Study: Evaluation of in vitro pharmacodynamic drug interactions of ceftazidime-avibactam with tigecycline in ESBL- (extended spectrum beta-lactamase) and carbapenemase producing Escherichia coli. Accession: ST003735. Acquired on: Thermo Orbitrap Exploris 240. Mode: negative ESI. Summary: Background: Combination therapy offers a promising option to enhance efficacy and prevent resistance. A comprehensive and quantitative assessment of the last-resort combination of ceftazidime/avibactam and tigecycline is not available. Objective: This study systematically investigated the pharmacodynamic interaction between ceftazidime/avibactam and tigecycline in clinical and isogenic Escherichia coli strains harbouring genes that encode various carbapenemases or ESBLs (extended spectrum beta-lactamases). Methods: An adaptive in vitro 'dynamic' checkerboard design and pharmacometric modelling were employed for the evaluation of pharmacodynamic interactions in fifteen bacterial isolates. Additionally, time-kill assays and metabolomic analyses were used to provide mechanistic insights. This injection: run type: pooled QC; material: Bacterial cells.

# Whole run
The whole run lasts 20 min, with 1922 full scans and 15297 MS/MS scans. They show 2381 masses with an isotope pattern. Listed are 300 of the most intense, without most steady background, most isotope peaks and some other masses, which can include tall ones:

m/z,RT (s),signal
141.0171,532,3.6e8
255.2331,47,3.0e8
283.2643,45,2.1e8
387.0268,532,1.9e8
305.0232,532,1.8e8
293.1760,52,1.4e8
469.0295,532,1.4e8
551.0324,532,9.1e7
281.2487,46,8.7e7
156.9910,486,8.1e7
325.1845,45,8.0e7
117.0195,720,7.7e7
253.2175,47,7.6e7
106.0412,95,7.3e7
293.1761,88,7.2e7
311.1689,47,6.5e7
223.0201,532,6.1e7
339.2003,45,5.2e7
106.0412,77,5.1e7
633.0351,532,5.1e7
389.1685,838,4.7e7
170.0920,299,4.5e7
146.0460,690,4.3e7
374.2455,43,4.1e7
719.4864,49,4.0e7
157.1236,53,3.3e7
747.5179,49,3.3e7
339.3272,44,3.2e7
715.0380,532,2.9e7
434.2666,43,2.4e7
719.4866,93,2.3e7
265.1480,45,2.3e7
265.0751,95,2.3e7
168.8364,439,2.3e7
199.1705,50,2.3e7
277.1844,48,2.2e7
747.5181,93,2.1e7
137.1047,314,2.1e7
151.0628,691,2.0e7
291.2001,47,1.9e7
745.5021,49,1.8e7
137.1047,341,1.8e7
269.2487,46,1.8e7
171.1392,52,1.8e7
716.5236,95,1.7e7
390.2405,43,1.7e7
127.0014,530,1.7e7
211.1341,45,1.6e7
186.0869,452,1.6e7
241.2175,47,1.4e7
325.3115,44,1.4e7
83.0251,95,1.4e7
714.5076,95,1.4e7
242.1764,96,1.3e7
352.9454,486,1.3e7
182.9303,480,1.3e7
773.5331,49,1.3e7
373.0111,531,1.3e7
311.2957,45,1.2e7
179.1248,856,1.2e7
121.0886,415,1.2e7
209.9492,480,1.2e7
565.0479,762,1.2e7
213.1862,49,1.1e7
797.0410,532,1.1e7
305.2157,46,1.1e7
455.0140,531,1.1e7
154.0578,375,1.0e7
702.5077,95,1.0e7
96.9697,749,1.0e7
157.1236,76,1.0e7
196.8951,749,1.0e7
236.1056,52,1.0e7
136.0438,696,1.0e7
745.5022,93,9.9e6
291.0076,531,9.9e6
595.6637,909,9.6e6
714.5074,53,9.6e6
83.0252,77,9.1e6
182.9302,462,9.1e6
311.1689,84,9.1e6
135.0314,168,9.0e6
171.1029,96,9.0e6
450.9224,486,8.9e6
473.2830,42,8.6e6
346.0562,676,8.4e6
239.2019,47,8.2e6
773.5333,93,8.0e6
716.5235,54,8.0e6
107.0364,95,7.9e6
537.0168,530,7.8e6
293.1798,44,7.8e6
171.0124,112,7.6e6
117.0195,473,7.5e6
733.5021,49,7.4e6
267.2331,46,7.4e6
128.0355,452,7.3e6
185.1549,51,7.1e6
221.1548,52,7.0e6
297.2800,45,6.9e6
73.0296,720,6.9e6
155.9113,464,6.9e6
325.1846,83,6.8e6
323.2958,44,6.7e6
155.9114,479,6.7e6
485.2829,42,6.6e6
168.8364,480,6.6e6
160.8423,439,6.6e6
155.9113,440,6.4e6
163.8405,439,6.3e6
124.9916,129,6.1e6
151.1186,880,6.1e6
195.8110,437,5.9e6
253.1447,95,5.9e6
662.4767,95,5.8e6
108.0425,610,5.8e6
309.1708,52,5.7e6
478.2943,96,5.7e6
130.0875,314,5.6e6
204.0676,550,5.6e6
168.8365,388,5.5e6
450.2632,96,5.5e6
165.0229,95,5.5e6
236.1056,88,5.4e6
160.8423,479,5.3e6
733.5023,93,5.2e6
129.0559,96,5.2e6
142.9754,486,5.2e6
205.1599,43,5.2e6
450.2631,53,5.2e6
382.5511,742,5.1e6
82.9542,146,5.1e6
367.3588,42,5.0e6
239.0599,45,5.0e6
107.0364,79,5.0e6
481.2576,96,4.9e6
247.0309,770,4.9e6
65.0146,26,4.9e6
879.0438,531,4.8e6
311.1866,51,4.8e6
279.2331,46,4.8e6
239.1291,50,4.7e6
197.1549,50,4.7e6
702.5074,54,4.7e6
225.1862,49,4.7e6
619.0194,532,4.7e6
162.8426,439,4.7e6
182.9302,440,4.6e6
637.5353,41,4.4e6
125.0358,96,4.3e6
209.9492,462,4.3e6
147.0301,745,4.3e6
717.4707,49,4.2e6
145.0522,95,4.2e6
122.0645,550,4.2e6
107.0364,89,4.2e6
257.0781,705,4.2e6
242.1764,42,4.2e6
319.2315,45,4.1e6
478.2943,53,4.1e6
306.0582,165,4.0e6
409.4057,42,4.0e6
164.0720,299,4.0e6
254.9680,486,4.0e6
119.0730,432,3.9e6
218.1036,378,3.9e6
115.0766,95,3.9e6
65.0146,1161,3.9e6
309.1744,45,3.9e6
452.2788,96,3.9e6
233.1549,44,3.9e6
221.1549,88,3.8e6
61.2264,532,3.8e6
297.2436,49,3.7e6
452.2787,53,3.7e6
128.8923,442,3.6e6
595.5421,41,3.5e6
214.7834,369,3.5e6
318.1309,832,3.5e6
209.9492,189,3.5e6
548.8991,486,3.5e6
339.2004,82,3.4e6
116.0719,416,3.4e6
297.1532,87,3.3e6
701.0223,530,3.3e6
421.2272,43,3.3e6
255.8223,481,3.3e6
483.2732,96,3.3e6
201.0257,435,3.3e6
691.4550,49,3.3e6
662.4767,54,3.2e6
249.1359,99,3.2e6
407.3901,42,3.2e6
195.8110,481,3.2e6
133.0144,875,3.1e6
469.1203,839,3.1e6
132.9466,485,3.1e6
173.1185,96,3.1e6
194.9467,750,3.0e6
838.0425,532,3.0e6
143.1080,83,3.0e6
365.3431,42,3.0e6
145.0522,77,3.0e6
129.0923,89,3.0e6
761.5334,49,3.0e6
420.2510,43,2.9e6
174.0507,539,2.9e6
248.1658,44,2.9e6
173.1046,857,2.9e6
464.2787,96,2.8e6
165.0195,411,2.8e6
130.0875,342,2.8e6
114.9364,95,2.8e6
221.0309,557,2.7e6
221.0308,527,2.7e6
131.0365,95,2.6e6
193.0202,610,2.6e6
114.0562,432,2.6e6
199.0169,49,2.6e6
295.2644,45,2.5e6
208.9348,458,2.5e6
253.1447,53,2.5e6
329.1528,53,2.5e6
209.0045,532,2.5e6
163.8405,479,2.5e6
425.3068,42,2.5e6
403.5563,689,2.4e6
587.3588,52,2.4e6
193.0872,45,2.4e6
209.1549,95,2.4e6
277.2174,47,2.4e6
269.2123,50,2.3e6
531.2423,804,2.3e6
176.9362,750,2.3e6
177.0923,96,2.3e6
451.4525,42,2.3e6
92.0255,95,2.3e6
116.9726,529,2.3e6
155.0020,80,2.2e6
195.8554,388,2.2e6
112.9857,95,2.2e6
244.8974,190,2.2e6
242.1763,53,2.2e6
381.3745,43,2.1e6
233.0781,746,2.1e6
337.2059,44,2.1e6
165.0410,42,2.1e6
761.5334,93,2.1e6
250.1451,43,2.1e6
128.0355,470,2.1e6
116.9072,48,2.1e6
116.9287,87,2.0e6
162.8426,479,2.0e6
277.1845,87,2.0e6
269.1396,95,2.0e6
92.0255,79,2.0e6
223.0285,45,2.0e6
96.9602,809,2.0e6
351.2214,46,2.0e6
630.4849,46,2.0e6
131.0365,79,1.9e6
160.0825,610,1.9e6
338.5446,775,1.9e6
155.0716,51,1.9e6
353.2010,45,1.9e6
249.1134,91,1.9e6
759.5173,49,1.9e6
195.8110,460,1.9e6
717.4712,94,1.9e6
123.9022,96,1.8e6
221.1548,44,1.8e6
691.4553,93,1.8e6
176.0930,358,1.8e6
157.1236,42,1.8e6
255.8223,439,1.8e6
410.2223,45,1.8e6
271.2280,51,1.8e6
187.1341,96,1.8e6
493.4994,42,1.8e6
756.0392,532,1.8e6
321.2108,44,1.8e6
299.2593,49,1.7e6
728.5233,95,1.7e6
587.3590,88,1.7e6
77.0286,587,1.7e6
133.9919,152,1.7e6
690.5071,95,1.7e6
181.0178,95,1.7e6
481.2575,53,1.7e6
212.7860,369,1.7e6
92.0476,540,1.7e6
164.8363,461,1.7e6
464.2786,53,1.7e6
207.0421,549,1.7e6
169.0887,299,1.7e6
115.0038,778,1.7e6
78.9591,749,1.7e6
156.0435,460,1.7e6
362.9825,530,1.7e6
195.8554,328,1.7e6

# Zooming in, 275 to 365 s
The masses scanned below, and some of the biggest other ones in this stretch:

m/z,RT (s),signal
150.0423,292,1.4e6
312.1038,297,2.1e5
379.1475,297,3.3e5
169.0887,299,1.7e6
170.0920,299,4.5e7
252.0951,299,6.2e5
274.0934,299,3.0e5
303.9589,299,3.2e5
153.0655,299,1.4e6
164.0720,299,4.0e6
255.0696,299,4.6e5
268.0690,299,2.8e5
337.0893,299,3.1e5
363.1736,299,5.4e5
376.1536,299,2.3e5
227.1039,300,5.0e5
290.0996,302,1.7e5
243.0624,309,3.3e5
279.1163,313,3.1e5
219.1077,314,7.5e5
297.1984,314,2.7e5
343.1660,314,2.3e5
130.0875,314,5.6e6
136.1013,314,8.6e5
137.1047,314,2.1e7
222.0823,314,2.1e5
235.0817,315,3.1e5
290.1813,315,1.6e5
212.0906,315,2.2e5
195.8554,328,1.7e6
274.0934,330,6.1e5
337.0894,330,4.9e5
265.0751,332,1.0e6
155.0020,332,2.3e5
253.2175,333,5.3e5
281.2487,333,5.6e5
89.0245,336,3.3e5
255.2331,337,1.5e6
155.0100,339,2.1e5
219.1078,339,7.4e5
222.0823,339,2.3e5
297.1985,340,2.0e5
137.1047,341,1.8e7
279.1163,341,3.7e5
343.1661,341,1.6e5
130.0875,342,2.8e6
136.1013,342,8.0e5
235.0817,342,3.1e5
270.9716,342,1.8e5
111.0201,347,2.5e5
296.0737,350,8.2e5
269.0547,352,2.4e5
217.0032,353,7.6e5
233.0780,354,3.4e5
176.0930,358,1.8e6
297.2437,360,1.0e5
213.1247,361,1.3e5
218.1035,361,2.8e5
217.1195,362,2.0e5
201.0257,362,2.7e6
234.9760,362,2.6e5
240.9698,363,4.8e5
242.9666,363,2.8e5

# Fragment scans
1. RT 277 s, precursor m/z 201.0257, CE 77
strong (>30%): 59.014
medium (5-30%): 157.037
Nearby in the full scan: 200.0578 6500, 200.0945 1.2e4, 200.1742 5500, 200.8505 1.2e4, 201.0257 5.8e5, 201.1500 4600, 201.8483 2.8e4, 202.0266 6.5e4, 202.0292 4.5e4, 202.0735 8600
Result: Formula candidates: C5H13O4S2- 0.09. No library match.

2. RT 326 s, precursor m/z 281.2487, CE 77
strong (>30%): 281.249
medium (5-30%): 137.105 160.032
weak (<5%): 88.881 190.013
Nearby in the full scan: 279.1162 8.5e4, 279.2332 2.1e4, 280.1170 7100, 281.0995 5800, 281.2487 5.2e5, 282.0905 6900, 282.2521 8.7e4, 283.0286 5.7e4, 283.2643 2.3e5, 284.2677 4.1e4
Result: Composition C18H33O2-; not identified further.

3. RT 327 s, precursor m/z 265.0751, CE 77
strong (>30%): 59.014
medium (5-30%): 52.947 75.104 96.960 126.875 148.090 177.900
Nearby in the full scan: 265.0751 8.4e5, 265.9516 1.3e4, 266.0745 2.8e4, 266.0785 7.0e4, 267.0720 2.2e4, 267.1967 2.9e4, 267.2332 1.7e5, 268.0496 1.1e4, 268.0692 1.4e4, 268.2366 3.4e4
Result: Ion formula probably C10H17O6S-. (p = 0.68).
Annotated peaks:
  59.014 = C2H3O2-
  96.960 = HO4S-

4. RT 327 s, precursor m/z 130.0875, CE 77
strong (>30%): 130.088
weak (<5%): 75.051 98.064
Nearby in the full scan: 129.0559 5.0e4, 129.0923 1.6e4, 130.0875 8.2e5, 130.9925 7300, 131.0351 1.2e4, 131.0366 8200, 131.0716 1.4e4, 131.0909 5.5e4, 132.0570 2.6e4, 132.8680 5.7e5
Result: Composition C6H12NO2-; not identified further. A better scan would help confirm this.

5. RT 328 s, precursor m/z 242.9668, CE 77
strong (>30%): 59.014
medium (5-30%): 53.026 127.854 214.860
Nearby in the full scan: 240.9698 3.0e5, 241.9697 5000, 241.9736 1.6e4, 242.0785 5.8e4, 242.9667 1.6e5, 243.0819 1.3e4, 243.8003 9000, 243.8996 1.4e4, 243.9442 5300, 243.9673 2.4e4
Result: Ion formula probably C9H8BrO3-. A better scan would help confirm this. (p = 0.70).
Chance of each structure for C9H9BrO3 [M-H]-:
  0.14 (3-bromo-4-hydroxyphenyl)methyl acetate, CC(=O)OCc1ccc(O)c(Br)c1
  0.86 other
Annotated peaks:
  59.014 = C2H3O2-

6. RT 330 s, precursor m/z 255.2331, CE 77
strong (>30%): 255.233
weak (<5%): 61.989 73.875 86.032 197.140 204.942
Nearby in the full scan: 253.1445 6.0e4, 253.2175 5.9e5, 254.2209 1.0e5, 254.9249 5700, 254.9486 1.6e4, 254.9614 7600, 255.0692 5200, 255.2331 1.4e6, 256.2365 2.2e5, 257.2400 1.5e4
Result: Composition C16H31O2-; not identified further.

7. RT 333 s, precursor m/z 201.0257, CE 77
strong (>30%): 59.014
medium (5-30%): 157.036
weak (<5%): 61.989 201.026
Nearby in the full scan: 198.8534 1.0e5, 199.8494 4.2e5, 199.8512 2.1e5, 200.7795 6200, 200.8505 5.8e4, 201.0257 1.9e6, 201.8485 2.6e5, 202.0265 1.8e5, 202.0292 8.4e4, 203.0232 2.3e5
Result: Formula candidates: C5H13O4S2- 0.18. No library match.

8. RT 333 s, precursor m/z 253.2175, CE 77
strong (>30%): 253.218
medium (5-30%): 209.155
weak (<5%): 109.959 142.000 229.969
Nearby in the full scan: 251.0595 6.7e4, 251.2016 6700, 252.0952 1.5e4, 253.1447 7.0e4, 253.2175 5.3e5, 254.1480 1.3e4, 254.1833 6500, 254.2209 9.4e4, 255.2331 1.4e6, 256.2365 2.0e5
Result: C16H29O2-; most likely C16H30O2 as [M-H]-. No structure assigned.

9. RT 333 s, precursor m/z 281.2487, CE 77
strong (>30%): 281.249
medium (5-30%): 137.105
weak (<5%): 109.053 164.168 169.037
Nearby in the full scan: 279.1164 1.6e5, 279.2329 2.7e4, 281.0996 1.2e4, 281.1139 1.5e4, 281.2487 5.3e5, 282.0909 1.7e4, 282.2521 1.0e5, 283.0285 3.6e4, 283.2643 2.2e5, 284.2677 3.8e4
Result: Composition C18H33O2-; not identified further.

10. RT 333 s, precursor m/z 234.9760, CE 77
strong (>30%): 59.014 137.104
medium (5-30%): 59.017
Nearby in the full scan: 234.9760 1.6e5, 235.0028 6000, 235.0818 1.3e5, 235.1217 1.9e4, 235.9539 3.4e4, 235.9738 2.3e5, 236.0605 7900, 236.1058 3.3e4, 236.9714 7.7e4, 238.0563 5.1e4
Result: Likely inorganic or metal-containing ion. A better scan would help confirm this. (p = 0.78)

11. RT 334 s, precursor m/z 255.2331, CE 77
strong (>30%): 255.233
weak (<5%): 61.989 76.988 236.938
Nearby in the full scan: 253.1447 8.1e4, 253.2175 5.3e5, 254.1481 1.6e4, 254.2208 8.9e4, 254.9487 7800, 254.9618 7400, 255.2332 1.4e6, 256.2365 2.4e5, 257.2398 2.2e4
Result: Composition C16H31O2-; not identified further.

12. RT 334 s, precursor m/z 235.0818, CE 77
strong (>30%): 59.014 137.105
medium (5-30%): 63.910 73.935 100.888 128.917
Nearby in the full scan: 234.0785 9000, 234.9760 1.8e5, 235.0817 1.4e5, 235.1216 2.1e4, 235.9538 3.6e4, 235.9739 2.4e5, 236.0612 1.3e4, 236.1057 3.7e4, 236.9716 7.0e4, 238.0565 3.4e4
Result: Neutral losses: H3PO4 to 137.105. Formula: undetermined. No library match. The spectrum may be mixed.

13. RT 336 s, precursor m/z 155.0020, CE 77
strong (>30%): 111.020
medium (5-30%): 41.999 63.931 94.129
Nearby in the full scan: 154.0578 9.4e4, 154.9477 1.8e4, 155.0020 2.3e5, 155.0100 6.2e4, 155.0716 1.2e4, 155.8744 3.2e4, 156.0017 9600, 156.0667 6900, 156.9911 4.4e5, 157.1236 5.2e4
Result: Ion formula probably C3H7O5S-. This ion alone may not settle the call. Much of the strong signal is not assigned to this ion.

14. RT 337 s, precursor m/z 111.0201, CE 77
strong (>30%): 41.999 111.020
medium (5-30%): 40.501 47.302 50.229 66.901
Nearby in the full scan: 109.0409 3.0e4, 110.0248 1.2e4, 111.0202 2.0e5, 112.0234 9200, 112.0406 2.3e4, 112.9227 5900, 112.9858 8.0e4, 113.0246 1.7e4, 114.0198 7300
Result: Composition C4H3N2O2-; not identified further. A better scan would help confirm this. (p = 0.98).
Annotated peaks:
  41.999 = CNO- (loss of C3H3NO)
  111.020 = C4H3N2O2- precursor

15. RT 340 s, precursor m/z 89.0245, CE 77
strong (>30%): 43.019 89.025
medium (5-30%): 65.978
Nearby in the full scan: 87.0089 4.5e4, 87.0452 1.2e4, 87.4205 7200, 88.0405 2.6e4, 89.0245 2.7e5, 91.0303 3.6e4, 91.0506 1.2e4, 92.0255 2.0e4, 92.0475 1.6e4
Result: Composition C3H5O3-; not identified further. A better scan would help confirm this. (p = 0.98).
Annotated peaks:
  43.019 = C2H3O- (loss of CH2O2)
  89.025 = C3H5O3- precursor

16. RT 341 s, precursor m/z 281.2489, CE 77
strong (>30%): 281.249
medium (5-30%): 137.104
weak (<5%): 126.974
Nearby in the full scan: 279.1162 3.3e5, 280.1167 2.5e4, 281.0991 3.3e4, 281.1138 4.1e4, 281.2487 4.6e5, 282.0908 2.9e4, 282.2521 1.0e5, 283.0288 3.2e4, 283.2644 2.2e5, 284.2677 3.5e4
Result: Ion formula probably C18H33O2-. A better scan would help confirm this.

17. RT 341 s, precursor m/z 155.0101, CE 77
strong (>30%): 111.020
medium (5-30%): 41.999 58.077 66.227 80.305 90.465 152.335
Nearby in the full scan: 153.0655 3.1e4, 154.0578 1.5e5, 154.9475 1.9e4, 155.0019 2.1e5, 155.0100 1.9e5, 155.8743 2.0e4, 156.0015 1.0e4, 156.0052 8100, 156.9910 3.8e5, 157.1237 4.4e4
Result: C5H3N2O4-; most likely C5H4N2O4 as [M-H]-. No structure assigned. (p = 0.98) The spectrum may be mixed.
Chance of each structure for C5H4N2O4 [M-H]-:
  0.36 Orotic acid, O=C(O)c1cc(O)nc(O)n1
  0.06 1H-pyrazole-3,5-dicarboxylic acid, O=C(O)c1cc(C(=O)O)[nH]n1
  0.04 2,4-dihydroxypyrimidine-5-carboxylic acid, O=C(O)c1c[nH]c(=O)[nH]c1=O
  0.54 other
Annotated peaks:
  41.999 = CNO-
  111.020 = C4H3N2O2- (loss of CO2)

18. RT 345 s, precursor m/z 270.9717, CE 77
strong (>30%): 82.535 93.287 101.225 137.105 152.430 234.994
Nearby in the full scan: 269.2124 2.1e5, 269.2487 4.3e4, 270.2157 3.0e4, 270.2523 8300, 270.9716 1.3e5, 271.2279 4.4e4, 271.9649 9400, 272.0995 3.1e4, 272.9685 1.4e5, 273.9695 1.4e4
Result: Ion formula probably C7H9Cl2N2O3S-. A better scan would help confirm this. Much of the strong signal is not assigned to this ion.

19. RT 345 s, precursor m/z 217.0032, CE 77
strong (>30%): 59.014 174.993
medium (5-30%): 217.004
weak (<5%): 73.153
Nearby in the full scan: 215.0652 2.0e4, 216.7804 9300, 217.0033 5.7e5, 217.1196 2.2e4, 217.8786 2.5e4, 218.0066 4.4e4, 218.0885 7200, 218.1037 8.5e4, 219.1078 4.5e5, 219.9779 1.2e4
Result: C4H9O8S-; most likely C3H8O6S as [M+HCOO]-. No structure assigned. This ion alone may not settle the call. (p = 0.73).
Annotated peaks:
  59.014 = C2H3O2-
  174.993 = C2H7O7S- (loss of C2H2O)
  217.004 = C4H9O8S- precursor

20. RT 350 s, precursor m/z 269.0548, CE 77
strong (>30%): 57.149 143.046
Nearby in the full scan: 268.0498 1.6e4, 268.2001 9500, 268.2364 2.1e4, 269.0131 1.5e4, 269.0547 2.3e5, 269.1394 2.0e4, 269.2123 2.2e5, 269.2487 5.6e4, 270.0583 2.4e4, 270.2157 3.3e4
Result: Composition C8H14ClN2O6-; not identified further. This ion alone may not settle the call. (p = 0.97) The spectrum may be mixed.
Annotated peaks:
  143.046 = C5H7N2O3-

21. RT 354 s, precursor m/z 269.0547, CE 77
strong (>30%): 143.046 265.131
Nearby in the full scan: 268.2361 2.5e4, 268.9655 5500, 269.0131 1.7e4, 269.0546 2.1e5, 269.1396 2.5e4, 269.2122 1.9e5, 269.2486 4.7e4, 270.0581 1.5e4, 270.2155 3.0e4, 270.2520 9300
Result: Composition C8H14ClN2O6-; not identified further. This ion alone may not settle the call. (p = 0.96).
Annotated peaks:
  143.046 = C5H7N2O3-

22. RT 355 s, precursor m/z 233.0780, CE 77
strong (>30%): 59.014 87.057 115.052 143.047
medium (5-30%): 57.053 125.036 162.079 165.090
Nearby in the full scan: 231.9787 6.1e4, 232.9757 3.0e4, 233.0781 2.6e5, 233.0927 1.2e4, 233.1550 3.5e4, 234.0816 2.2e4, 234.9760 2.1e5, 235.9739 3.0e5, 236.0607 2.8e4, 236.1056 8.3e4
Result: Appears at about the same time as scan 20, and together they fit one molecule, C8H14N2O6, as [M+Cl]- there and [M-H]- here. The ion is then C8H13N2O6-.
Annotated peaks:
  59.014 = C2H3O2-
  87.057 = C3H7N2O-
  115.052 = C4H7N2O2-
  125.036 = C5H5N2O2-
  143.047 = C5H7N2O3- (loss of C3H6O3)

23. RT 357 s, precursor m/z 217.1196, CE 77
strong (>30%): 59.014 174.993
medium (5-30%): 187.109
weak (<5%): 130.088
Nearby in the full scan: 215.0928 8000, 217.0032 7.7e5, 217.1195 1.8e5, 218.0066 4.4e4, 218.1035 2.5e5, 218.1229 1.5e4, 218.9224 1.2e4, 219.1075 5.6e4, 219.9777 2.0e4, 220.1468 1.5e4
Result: Composition C9H17N2O4-; not identified further. (p = 0.99).
Annotated peaks:
  59.014 = C2H3O2-
  130.088 = C6H12NO2- (loss of C3H5NO2)
  187.109 = C8H15N2O3- (loss of CH2O)

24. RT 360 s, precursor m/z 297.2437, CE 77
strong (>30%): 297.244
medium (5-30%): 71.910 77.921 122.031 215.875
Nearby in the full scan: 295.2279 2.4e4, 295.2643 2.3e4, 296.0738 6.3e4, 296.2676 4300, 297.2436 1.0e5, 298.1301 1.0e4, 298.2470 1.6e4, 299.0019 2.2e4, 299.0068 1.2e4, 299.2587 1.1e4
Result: Composition C18H33O3-; not identified further.

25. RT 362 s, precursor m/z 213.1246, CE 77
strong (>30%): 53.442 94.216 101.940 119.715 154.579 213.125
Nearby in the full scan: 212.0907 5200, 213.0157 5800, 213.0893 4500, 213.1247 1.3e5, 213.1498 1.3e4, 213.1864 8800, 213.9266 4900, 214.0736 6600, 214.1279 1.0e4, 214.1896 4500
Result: Ion formula probably C10H17N2O3-. A better scan would help confirm this. Much of the strong signal is not assigned to this ion.

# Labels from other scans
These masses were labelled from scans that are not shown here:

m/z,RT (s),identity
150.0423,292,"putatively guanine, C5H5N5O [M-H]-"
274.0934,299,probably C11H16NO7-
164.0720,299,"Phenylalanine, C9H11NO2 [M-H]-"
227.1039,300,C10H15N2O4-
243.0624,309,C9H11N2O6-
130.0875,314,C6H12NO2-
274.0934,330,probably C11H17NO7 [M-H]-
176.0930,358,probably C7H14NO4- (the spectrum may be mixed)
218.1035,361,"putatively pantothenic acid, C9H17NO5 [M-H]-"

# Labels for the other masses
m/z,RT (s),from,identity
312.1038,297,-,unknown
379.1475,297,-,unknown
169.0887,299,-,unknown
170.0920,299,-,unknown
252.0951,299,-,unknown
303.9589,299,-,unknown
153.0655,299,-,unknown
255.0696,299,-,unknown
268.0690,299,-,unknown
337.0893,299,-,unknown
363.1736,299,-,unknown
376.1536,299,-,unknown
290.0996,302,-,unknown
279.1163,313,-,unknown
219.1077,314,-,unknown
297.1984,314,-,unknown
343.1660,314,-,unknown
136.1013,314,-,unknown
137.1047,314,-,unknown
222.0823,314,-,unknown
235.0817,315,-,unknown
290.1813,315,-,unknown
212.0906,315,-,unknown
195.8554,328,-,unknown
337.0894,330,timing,probably [M+NO3]- of the molecule that gives 274.0934 (C11H17NO7)
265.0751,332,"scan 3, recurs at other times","tentatively C10H17O6S- (perhaps background, or a peak's tail)"
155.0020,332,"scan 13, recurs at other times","tentatively C3H7O5S- (the spectrum may be mixed) (perhaps background, or a peak's tail)"
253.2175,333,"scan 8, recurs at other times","probably C16H30O2 [M-H]- (perhaps background, or a peak's tail)"
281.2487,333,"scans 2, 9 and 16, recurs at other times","probably C18H33O2- (perhaps background, or a peak's tail)"
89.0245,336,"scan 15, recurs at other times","probably C3H5O3- (perhaps background, or a peak's tail)"
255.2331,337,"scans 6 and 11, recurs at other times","probably C16H31O2- (perhaps background, or a peak's tail)"
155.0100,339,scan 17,probably C5H4N2O4 [M-H]- (the spectrum may be mixed)
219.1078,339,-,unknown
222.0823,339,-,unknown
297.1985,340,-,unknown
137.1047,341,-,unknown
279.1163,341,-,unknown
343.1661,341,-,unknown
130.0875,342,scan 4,probably C6H12NO2-
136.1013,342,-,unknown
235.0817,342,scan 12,unknown
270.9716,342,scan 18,tentatively C7H9Cl2N2O3S- (the spectrum may be mixed)
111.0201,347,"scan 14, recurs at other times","probably C4H3N2O2- (perhaps background, or a peak's tail)"
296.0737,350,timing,probably [M+NO3]- of the molecule that gives 269.0547 (C8H14N2O6)
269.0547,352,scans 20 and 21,"probably C8H14ClN2O6- (the spectrum may be mixed), which with 233.0780 and 296.0737 fits [M+Cl]- of C8H14N2O6"
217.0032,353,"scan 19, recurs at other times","probably C3H8O6S [M+HCOO]- (perhaps background, or a peak's tail)"
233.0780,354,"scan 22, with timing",probably [M-H]- of the molecule that gives 269.0547 (C8H14N2O6)
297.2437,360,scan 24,probably C18H33O3-
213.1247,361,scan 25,tentatively C10H17N2O3- (the spectrum may be mixed)
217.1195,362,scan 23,C9H17N2O4-
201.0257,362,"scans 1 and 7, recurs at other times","unknown (perhaps background, or a peak's tail)"
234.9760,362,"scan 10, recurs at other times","probably an inorganic or metal-containing ion (perhaps background, or a peak's tail)"
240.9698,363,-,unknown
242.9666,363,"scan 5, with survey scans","probably an isotope peak of 240.9698, and not the ion that its scan alone suggests"

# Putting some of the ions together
- At 330 s, 2 masses probably come from one molecule, C11H17NO7: 274.0934 [M-H]- and 337.0894 [M+NO3]-.
- At 352 s, 3 masses probably come from one molecule, C8H14N2O6: 269.0547 [M+Cl]-, 233.0780 [M-H]- and 296.0737 [M+NO3]-.